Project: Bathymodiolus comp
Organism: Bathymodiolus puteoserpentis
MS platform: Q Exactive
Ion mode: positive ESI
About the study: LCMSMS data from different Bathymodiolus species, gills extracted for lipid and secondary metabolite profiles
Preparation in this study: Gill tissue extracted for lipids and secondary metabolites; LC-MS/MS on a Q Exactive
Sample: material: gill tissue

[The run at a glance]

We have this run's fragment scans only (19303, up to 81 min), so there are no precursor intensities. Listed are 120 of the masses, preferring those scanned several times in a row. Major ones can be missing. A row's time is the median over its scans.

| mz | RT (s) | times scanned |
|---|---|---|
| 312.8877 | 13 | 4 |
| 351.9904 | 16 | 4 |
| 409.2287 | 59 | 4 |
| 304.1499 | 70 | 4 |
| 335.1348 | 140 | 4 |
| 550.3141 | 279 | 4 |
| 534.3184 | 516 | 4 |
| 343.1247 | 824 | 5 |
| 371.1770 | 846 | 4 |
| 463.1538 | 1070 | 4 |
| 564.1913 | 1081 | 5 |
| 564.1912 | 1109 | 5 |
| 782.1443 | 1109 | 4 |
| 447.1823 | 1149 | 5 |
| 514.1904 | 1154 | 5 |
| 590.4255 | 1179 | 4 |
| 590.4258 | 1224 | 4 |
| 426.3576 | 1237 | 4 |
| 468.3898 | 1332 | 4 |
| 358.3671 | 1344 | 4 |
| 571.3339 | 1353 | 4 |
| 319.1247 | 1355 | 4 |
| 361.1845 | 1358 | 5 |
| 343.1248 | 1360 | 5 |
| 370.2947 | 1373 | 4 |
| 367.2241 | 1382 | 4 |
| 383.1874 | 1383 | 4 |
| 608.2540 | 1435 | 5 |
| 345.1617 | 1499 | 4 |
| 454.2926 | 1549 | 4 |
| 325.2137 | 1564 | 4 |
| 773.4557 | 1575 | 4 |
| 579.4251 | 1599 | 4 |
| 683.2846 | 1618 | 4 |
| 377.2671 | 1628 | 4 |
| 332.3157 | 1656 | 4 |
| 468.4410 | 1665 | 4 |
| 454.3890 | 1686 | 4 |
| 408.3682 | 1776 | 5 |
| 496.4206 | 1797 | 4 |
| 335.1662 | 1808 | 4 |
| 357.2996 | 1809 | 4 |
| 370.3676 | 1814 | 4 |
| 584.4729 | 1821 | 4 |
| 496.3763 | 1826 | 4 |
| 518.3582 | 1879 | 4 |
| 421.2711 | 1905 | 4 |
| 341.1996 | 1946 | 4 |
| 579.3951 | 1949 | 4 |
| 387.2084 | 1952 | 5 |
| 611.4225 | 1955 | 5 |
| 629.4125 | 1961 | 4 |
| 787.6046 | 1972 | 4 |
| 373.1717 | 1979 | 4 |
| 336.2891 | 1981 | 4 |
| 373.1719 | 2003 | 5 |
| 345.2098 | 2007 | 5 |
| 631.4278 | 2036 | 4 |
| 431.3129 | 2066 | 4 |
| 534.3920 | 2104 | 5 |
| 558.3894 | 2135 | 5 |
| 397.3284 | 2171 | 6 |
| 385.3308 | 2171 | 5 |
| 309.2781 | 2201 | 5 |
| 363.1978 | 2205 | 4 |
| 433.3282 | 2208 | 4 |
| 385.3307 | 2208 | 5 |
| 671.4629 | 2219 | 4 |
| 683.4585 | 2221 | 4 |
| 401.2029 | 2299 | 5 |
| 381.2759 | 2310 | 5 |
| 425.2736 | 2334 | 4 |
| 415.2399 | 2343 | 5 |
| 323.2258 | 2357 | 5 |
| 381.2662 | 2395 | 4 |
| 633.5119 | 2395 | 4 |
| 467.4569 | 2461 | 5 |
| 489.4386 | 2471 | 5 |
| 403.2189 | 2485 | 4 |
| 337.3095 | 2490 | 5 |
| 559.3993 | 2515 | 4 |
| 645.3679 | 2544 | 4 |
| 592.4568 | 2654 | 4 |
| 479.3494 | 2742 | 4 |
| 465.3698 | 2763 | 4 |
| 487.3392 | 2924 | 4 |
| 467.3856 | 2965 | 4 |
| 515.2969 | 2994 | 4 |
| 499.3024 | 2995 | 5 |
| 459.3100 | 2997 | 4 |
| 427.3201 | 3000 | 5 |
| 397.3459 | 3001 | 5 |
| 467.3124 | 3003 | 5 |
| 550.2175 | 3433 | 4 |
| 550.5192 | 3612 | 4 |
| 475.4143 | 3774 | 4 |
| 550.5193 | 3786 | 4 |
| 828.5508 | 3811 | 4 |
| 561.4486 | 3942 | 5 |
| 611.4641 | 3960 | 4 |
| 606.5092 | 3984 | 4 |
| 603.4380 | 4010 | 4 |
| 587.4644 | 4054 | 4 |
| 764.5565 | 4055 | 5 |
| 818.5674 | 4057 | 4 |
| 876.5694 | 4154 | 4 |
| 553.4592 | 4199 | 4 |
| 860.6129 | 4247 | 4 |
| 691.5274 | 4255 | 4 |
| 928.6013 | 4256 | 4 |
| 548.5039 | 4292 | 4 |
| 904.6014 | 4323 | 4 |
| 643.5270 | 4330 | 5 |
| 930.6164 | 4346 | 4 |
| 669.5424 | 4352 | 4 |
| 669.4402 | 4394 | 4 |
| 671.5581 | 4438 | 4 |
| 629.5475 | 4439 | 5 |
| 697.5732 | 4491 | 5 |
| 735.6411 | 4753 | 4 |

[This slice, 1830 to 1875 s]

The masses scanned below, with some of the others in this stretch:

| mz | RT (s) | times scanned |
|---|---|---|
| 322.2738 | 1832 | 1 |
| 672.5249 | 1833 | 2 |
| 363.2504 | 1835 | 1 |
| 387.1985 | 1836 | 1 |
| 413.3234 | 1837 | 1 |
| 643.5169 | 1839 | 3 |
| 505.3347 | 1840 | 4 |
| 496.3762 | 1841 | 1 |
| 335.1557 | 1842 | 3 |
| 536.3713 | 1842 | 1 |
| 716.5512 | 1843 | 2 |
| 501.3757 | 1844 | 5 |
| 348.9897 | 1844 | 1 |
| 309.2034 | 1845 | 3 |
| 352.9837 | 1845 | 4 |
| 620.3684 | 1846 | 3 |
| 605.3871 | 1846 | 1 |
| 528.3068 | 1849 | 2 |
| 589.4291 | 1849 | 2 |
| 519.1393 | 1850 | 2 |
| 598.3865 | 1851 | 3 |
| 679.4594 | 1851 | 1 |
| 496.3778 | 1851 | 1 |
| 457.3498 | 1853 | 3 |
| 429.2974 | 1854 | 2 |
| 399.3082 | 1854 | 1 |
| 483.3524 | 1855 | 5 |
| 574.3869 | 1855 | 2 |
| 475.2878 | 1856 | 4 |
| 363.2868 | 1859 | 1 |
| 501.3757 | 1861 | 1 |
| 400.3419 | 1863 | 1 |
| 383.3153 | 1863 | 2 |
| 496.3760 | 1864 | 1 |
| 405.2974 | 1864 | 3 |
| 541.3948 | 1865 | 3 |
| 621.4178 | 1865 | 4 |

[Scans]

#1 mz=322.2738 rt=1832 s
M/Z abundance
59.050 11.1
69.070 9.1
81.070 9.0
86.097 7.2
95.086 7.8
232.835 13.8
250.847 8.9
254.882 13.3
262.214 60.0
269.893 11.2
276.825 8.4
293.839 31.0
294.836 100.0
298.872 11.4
Ion C20H36NO2+, likely [M+NH4]+ of C20H32O2; structure open. Some main peaks are unassigned, so the spectrum may be mixed.

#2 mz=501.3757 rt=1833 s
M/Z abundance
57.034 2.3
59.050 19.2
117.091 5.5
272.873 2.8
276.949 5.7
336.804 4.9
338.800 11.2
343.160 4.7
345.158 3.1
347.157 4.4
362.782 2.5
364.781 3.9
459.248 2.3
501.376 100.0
Tentative composition C26H54NaO7+. This ion alone may not settle the call.

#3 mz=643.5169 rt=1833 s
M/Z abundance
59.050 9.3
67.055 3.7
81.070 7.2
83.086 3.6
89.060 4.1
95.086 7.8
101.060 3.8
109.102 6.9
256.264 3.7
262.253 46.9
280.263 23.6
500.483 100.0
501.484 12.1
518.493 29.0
[M+H]+ of C36H71N2O5P; a weak lead is CCCCCCCCCC=CCCC=CC(O)C(COP(=O)(O)CCN)NC(=O)CCCCCCCCCCCCCCC or something close to it. Likely class: Sphingolipids.
Possible structures for C36H71N2O5P [M+H]+ (probability):
  0.38 CCCCCCCCCC=CCCC=CC(O)C(COP(=O)(O)CCN)NC(=O)CCCCCCCCCCCCCCC
  0.62 not listed
Fragment ions:
  518.493 = C34H64NO2+
  500.483 = C34H62NO+
  262.253 = C18H32N+
  109.102 = C8H13+
  95.086 = C7H11+
  81.070 = C6H9+
  59.050 = C3H7O+

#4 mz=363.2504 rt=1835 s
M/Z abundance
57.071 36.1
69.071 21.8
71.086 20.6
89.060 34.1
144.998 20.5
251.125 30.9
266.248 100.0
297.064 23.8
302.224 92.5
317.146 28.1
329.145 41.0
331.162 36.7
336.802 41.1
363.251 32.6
Ion C20H36NaO4+, likely [M+Na]+ of C20H36O4; structure open.

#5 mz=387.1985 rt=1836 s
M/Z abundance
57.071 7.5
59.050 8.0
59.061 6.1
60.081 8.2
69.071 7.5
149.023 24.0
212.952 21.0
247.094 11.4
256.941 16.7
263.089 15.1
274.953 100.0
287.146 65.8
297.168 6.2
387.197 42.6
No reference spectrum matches. Formula: undetermined. By mass alone: 69.071 C5H9+, 60.081 C3H10N+.

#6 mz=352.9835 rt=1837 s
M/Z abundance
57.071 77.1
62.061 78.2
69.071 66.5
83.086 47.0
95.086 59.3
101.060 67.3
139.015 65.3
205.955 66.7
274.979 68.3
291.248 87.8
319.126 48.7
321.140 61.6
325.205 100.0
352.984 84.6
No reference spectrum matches. Formula: undetermined. By mass alone: 101.060 C5H9O2+, 95.086 C7H11+, 83.086 C6H11+, 69.071 C5H9+.

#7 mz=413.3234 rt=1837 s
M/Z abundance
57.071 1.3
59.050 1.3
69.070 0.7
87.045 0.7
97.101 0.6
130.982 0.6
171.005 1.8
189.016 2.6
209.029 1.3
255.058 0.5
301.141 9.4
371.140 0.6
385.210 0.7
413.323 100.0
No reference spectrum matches. Formula: undetermined. By mass alone: 97.101 C7H13+, 87.045 C4H7O2+, 69.070 C5H9+, 59.050 C3H7O+, 57.071 C4H9+.

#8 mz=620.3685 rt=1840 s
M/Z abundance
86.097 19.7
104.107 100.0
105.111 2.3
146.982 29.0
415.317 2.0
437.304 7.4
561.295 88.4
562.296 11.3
Tentatively the lipid LPC 24:5 (C32H56NO7P, [M+Na]+).
Fragment ions:
  561.295 = C29H47NaO7P+ (C3H9N lost)
  146.982 = C2H5NaO4P+
  104.107 = C5H14NO+
  86.097 = C5H12N+

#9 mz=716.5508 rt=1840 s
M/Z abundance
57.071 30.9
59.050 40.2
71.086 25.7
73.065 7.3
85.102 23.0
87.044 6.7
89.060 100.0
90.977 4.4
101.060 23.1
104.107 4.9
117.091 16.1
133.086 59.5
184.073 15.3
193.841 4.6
[M+NH4]+ of C36H74O12; a weak lead is CCCCCCCCCCCCCCOCCOCCOCCOCCOCCOCCOCCOCCOCCOCCOCCO or something close to it. Likely class: Organooxygen compounds.
Fragment ions:
  133.086 = C6H13O3+
  117.091 = C6H13O2+
  101.060 = C5H9O2+
  89.060 = C4H9O2+
  87.044 = C4H7O2+
  85.102 = C6H13+
  73.065 = C4H9O+
  71.086 = C5H11+
  59.050 = C3H7O+
  57.071 = C4H9+

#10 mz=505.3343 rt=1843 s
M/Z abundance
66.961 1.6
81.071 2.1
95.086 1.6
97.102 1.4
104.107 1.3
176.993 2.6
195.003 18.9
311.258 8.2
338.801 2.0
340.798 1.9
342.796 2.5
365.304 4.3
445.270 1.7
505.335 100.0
Composition C24H50NaO9+; not identified further. This ion alone may not settle the call.

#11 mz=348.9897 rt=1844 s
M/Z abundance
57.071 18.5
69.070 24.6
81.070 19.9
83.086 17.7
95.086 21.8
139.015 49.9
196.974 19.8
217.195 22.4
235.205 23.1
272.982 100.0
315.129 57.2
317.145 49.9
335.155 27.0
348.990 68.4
Tentative composition C9H18Cl3NaO4P+.

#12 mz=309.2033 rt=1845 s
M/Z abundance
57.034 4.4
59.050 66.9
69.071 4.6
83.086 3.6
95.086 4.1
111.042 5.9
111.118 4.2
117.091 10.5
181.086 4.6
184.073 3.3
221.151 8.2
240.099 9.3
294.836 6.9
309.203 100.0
Ion C16H30NaO4+, likely [M+Na]+ of C16H30O4; structure open.
Possible structures for C16H30O4 [M+Na]+ (probability):
  0.16 3-butanoyloxydodecanoic acid, CCCCCCCCCC(CC(=O)O)OC(=O)CCC
  0.03 CCCCCCCCCCC(OC(=O)CCC)C(=O)O (in silico)
  0.81 not listed
Fragment ions:
  309.203 = C16H30NaO4+ (precursor)
  221.151 = C12H22NaO2+ (C4H8O2 lost)
  117.091 = C6H13O2+
  111.118 = C8H15+
  111.042 = C4H8NaO2+
  95.086 = C7H11+
  83.086 = C6H11+
  69.071 = C5H9+
  59.050 = C3H7O+
  57.034 = C3H5O+

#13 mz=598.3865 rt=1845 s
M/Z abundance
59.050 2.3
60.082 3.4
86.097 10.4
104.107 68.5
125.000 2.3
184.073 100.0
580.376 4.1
Elutes with scan 8, and the two masses fit one molecule, C32H56NO7P, as [M+Na]+ there and [M+H]+ here. Lipid: LPC 24:5 (C32H56NO7P, [M+H]+).
Fragment ions:
  580.376 = C32H55NO6P+ (H2O lost)
  184.073 = C5H15NO4P+
  104.107 = C5H14NO+
  86.097 = C5H12N+

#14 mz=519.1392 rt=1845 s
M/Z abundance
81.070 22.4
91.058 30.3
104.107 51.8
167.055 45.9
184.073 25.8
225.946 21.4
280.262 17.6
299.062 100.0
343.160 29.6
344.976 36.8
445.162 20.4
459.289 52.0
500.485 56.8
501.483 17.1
Reads as metal adduct ion.

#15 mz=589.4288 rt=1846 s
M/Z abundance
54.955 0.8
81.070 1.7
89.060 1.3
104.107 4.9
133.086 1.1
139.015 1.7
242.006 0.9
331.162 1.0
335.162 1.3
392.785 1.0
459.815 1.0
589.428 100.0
Tentative composition C30H62NaO9+. This ion alone may not settle the call.

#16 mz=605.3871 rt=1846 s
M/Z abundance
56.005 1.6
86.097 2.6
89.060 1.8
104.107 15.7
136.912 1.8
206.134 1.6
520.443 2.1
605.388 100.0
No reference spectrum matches. Formula: undetermined. By mass alone: 104.107 C5H14NO+, 89.060 C4H9O2+, 86.097 C5H12N+. Often a marker: 104.107 (choline), 86.097 (leucine or isoleucine immonium); isomers are possible.

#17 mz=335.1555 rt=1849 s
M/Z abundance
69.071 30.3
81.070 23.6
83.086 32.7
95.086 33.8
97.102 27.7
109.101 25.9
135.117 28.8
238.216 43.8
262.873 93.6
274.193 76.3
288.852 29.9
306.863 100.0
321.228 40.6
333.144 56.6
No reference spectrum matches. Formula: undetermined. By mass alone: 135.117 C10H15+, 109.101 C8H13+, 97.102 C7H13+, 95.086 C7H11+, 83.086 C6H11+, 81.070 C6H9+, 69.071 C5H9+.

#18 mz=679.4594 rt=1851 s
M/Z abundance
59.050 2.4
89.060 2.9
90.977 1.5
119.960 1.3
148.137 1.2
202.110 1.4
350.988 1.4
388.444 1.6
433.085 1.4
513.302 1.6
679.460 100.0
Tentative composition C33H68NaO12+. This ion alone may not settle the call.

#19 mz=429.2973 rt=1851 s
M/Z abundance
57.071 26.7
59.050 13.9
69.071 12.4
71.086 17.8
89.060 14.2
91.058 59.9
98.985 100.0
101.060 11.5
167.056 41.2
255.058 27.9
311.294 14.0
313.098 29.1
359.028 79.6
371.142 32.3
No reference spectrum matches. Formula: undetermined. By mass alone: 101.060 C5H9O2+, 89.060 C4H9O2+, 71.086 C5H11+, 69.071 C5H9+, 57.071 C4H9+.

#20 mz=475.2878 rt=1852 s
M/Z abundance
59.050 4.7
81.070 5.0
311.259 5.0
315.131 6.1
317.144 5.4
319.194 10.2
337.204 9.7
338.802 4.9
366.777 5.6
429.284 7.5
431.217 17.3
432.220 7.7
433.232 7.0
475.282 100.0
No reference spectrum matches. Formula: undetermined. Mass differences fit CH2O2 to 429.284. By mass alone: 81.070 C6H9+, 59.050 C3H7O+.

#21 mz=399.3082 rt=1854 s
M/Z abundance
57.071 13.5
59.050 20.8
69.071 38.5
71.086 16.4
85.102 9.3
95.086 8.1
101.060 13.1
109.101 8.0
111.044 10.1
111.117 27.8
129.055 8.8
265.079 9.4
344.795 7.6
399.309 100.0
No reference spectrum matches. Formula: undetermined. By mass alone: 129.055 C6H9O3+, 111.117 C8H15+, 111.044 C6H7O2+, 109.101 C8H13+, 101.060 C5H9O2+, 95.086 C7H11+, 85.102 C6H13+, 71.086 C5H11+, 69.071 C5H9+.

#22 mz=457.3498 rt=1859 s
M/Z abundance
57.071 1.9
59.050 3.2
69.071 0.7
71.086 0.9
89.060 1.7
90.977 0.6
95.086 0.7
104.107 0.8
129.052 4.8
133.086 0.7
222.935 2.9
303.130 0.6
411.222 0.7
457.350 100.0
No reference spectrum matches. Formula: undetermined. By mass alone: 133.086 C6H13O3+, 104.107 C5H14NO+, 95.086 C7H11+, 89.060 C4H9O2+, 71.086 C5H11+, 69.071 C5H9+. Often a marker: 104.107 (choline), 89.060 (polyethylene glycol unit); isomers are possible.

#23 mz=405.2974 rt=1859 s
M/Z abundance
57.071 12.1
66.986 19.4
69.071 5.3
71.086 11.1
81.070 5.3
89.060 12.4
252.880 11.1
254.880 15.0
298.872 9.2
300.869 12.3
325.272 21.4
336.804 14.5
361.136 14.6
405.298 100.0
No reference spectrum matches. Formula: undetermined. By mass alone: 89.060 C4H9O2+, 81.070 C6H9+, 71.086 C5H11+, 69.071 C5H9+, 57.071 C4H9+. Often a marker: 89.060 (polyethylene glycol unit); isomers are possible.

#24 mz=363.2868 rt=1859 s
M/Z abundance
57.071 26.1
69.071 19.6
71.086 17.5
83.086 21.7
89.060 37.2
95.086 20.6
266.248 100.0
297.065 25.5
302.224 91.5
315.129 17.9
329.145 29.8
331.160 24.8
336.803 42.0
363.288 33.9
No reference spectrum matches. Formula: undetermined. By mass alone: 95.086 C7H11+, 89.060 C4H9O2+, 83.086 C6H11+, 71.086 C5H11+, 69.071 C5H9+. Often a marker: 89.060 (polyethylene glycol unit); isomers are possible.

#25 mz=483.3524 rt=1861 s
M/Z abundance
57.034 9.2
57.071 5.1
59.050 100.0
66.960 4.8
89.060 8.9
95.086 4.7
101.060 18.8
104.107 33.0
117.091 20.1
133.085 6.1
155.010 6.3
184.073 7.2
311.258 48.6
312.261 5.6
Likely PPG (8), CC(O)COC(C)COC(C)COC(C)COC(C)COC(C)COC(C)COC(C)CO or a close isomer (C24H50O9, [M+H]+). Likely class: Organooxygen compounds.
Possible structures for C24H50O9 [M+H]+ (probability):
  0.21 PPG (8), CC(O)COC(C)COC(C)COC(C)COC(C)COC(C)COC(C)COC(C)CO
  0.13 CC(O)COC(C)COC(C)COC(C)COCC(C)OCC(C)OCC(C)OCC(C)O
  0.66 not listed
Fragment ions:
  133.085 = C6H13O3+
  117.091 = C6H13O2+
  101.060 = C5H9O2+
  95.086 = C7H11+
  89.060 = C4H9O2+
  59.050 = C3H7O+
  57.071 = C4H9+
  57.034 = C3H5O+

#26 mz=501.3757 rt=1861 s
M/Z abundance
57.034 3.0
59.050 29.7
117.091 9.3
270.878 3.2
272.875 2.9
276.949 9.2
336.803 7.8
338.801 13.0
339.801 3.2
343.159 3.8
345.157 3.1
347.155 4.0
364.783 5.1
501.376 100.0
Tentative composition C26H54NaO7+. This ion alone may not settle the call.

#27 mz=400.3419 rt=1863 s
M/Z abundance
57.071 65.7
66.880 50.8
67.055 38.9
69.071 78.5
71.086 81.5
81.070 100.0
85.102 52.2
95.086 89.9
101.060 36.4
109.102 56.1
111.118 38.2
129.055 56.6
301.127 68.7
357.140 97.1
Ion C23H46NO4+, likely [M+NH4]+ of C23H42O4; structure open. Likely class: Glycerolipids.
Fragment ions:
  129.055 = C6H9O3+
  111.118 = C8H15+
  109.102 = C8H13+
  101.060 = C5H9O2+
  95.086 = C7H11+
  85.102 = C6H13+
  81.070 = C6H9+
  71.086 = C5H11+
  69.071 = C5H9+
  67.055 = C5H7+
  57.071 = C4H9+

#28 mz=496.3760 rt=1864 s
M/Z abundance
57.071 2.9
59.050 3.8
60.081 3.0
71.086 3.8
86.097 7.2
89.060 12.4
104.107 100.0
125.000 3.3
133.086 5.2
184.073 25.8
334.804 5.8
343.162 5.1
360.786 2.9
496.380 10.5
Tentatively the lipid LPC O-17:0 (C25H54NO6P, [M+H]+).
Fragment ions:
  496.380 = C25H55NO6P+ (precursor)
  184.073 = C5H15NO4P+
  104.107 = C5H14NO+
  86.097 = C5H12N+

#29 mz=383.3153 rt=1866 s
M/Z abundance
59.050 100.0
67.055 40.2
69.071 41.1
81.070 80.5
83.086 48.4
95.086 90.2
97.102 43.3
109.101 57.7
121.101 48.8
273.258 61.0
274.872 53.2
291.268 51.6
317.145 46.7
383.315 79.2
Tentatively the lipid MG 20:2 (C23H42O4, [M+H]+).
Fragment ions:
  383.315 = C23H43O4+ (precursor)
  291.268 = C20H35O+ (C3H8O3 lost)
  273.258 = C20H33+
  121.101 = C9H13+
  109.101 = C8H13+
  97.102 = C7H13+
  95.086 = C7H11+
  83.086 = C6H11+
  81.070 = C6H9+
  69.071 = C5H9+
  67.055 = C5H7+
  59.050 = C3H7O+

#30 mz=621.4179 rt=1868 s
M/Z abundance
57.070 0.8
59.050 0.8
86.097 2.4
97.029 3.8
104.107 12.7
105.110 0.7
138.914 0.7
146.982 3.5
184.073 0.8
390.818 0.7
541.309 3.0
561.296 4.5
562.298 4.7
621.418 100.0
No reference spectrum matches. Formula: undetermined. By mass alone: 104.107 C5H14NO+, 97.029 C5H5O2+, 86.097 C5H12N+, 59.050 C3H7O+, 57.070 C4H9+. Often a marker: 104.107 (choline); isomers are possible.

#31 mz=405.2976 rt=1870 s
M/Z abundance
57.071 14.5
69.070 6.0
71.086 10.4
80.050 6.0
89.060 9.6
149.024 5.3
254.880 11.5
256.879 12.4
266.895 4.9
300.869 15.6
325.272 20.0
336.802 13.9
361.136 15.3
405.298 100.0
Tentative composition C23H42NaO4+. This ion alone may not settle the call.

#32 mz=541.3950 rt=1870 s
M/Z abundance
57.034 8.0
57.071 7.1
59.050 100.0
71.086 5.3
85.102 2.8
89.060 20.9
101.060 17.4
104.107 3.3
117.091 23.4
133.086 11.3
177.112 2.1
Likely PPG (9), CC(O)COC(C)COC(C)COC(C)COC(C)COC(C)COC(C)COC(C)COC(C)CO or a close isomer (C27H56O10, [M+H]+). Likely class: Organooxygen compounds.
Possible structures for C27H56O10 [M+H]+ (probability):
  0.50 PPG (9), CC(O)COC(C)COC(C)COC(C)COC(C)COC(C)COC(C)COC(C)COC(C)CO
  0.50 not listed
Fragment ions:
  133.086 = C6H13O3+
  117.091 = C6H13O2+
  101.060 = C5H9O2+
  89.060 = C4H9O2+
  71.086 = C5H11+
  59.050 = C3H7O+
  57.071 = C4H9+
  57.034 = C3H5O+

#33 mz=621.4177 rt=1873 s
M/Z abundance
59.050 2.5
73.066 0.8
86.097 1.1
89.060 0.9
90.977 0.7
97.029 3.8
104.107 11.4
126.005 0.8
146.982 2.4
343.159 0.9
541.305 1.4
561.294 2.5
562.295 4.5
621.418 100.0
Composition C30H62NaO11+; not identified further. This ion alone may not settle the call.

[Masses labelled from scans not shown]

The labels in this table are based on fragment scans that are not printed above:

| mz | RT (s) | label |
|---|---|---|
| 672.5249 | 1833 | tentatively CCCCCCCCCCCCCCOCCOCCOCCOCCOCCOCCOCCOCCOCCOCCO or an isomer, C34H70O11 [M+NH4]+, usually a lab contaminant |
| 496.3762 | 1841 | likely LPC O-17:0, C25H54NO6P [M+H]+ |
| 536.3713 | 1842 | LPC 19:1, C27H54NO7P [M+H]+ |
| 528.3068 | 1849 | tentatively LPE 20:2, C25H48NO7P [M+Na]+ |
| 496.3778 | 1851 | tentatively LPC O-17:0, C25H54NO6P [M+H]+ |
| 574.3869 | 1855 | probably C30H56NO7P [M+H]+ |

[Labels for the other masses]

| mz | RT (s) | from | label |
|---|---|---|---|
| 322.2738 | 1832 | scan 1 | probably C20H32O2 [M+NH4]+ (the spectrum may be mixed) |
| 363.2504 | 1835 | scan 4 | probably C20H36O4 [M+Na]+ |
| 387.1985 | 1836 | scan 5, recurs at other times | not assigned (perhaps background, or a peak's tail) |
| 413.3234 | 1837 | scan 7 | not assigned |
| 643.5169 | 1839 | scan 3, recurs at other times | tentatively CCCCCCCCCC=CCCC=CC(O)C(COP(=O)(O)CCN)NC(=O)CCCCCCCCCCCCCCC or an isomer, C36H71N2O5P [M+H]+ (perhaps background, or a peak's tail) |
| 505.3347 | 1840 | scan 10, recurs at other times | probably C24H50NaO9+ (perhaps background, or a peak's tail) |
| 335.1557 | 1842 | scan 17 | not assigned |
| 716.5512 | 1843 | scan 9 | tentatively CCCCCCCCCCCCCCOCCOCCOCCOCCOCCOCCOCCOCCOCCOCCOCCO or an isomer, C36H74O12 [M+NH4]+, usually a lab contaminant |
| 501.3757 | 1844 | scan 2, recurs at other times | tentatively C26H54NaO7+ (perhaps background, or a peak's tail) |
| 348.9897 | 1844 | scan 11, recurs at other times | tentatively C9H18Cl3NaO4P+ (perhaps background, or a peak's tail) |
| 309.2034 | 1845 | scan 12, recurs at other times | probably C16H30O4 [M+Na]+ (perhaps background, or a peak's tail) |
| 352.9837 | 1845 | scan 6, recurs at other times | not assigned (perhaps background, or a peak's tail) |
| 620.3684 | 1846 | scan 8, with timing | probably [M+Na]+ of the molecule that gives 598.3865 (LPC 24:5) |
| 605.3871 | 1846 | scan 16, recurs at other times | not assigned (perhaps background, or a peak's tail) |
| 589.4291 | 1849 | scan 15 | tentatively C30H62NaO9+ |
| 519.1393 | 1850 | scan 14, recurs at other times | probably a metal adduct ion (perhaps background, or a peak's tail) |
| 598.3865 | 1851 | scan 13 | LPC 24:5, C32H56NO7P [M+H]+ |
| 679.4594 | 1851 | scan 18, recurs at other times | tentatively C33H68NaO12+ (perhaps background, or a peak's tail) |
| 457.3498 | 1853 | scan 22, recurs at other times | not assigned (perhaps background, or a peak's tail) |
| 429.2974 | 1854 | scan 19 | not assigned |
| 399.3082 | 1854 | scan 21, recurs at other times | not assigned (perhaps background, or a peak's tail) |
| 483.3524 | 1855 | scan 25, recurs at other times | likely PPG (8) or an isomer, C24H50O9 [M+H]+, usually a lab contaminant (perhaps background, or a peak's tail) |
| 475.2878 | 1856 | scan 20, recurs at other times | not assigned (perhaps background, or a peak's tail) |
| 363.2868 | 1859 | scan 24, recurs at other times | not assigned (perhaps background, or a peak's tail) |
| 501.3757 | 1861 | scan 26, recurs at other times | tentatively C26H54NaO7+ (perhaps background, or a peak's tail) |
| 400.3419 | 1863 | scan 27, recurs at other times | probably C23H42O4 [M+NH4]+ (perhaps background, or a peak's tail) |
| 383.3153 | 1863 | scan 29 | tentatively MG 20:2, C23H42O4 [M+H]+ |
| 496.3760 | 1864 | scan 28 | tentatively LPC O-17:0, C25H54NO6P [M+H]+ |
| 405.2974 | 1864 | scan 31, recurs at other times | tentatively C23H42NaO4+ (perhaps background, or a peak's tail) |
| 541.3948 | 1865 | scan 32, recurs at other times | likely PPG (9) or an isomer, C27H56O10 [M+H]+, usually a lab contaminant (perhaps background, or a peak's tail) |
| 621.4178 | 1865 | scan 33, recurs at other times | probably C30H62NaO11+ (perhaps background, or a peak's tail) |

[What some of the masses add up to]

- At 1851 s, 2 masses probably come from one molecule, LPC 24:5 (C32H56NO7P): 598.3865 [M+H]+ and 620.3684 [M+Na]+.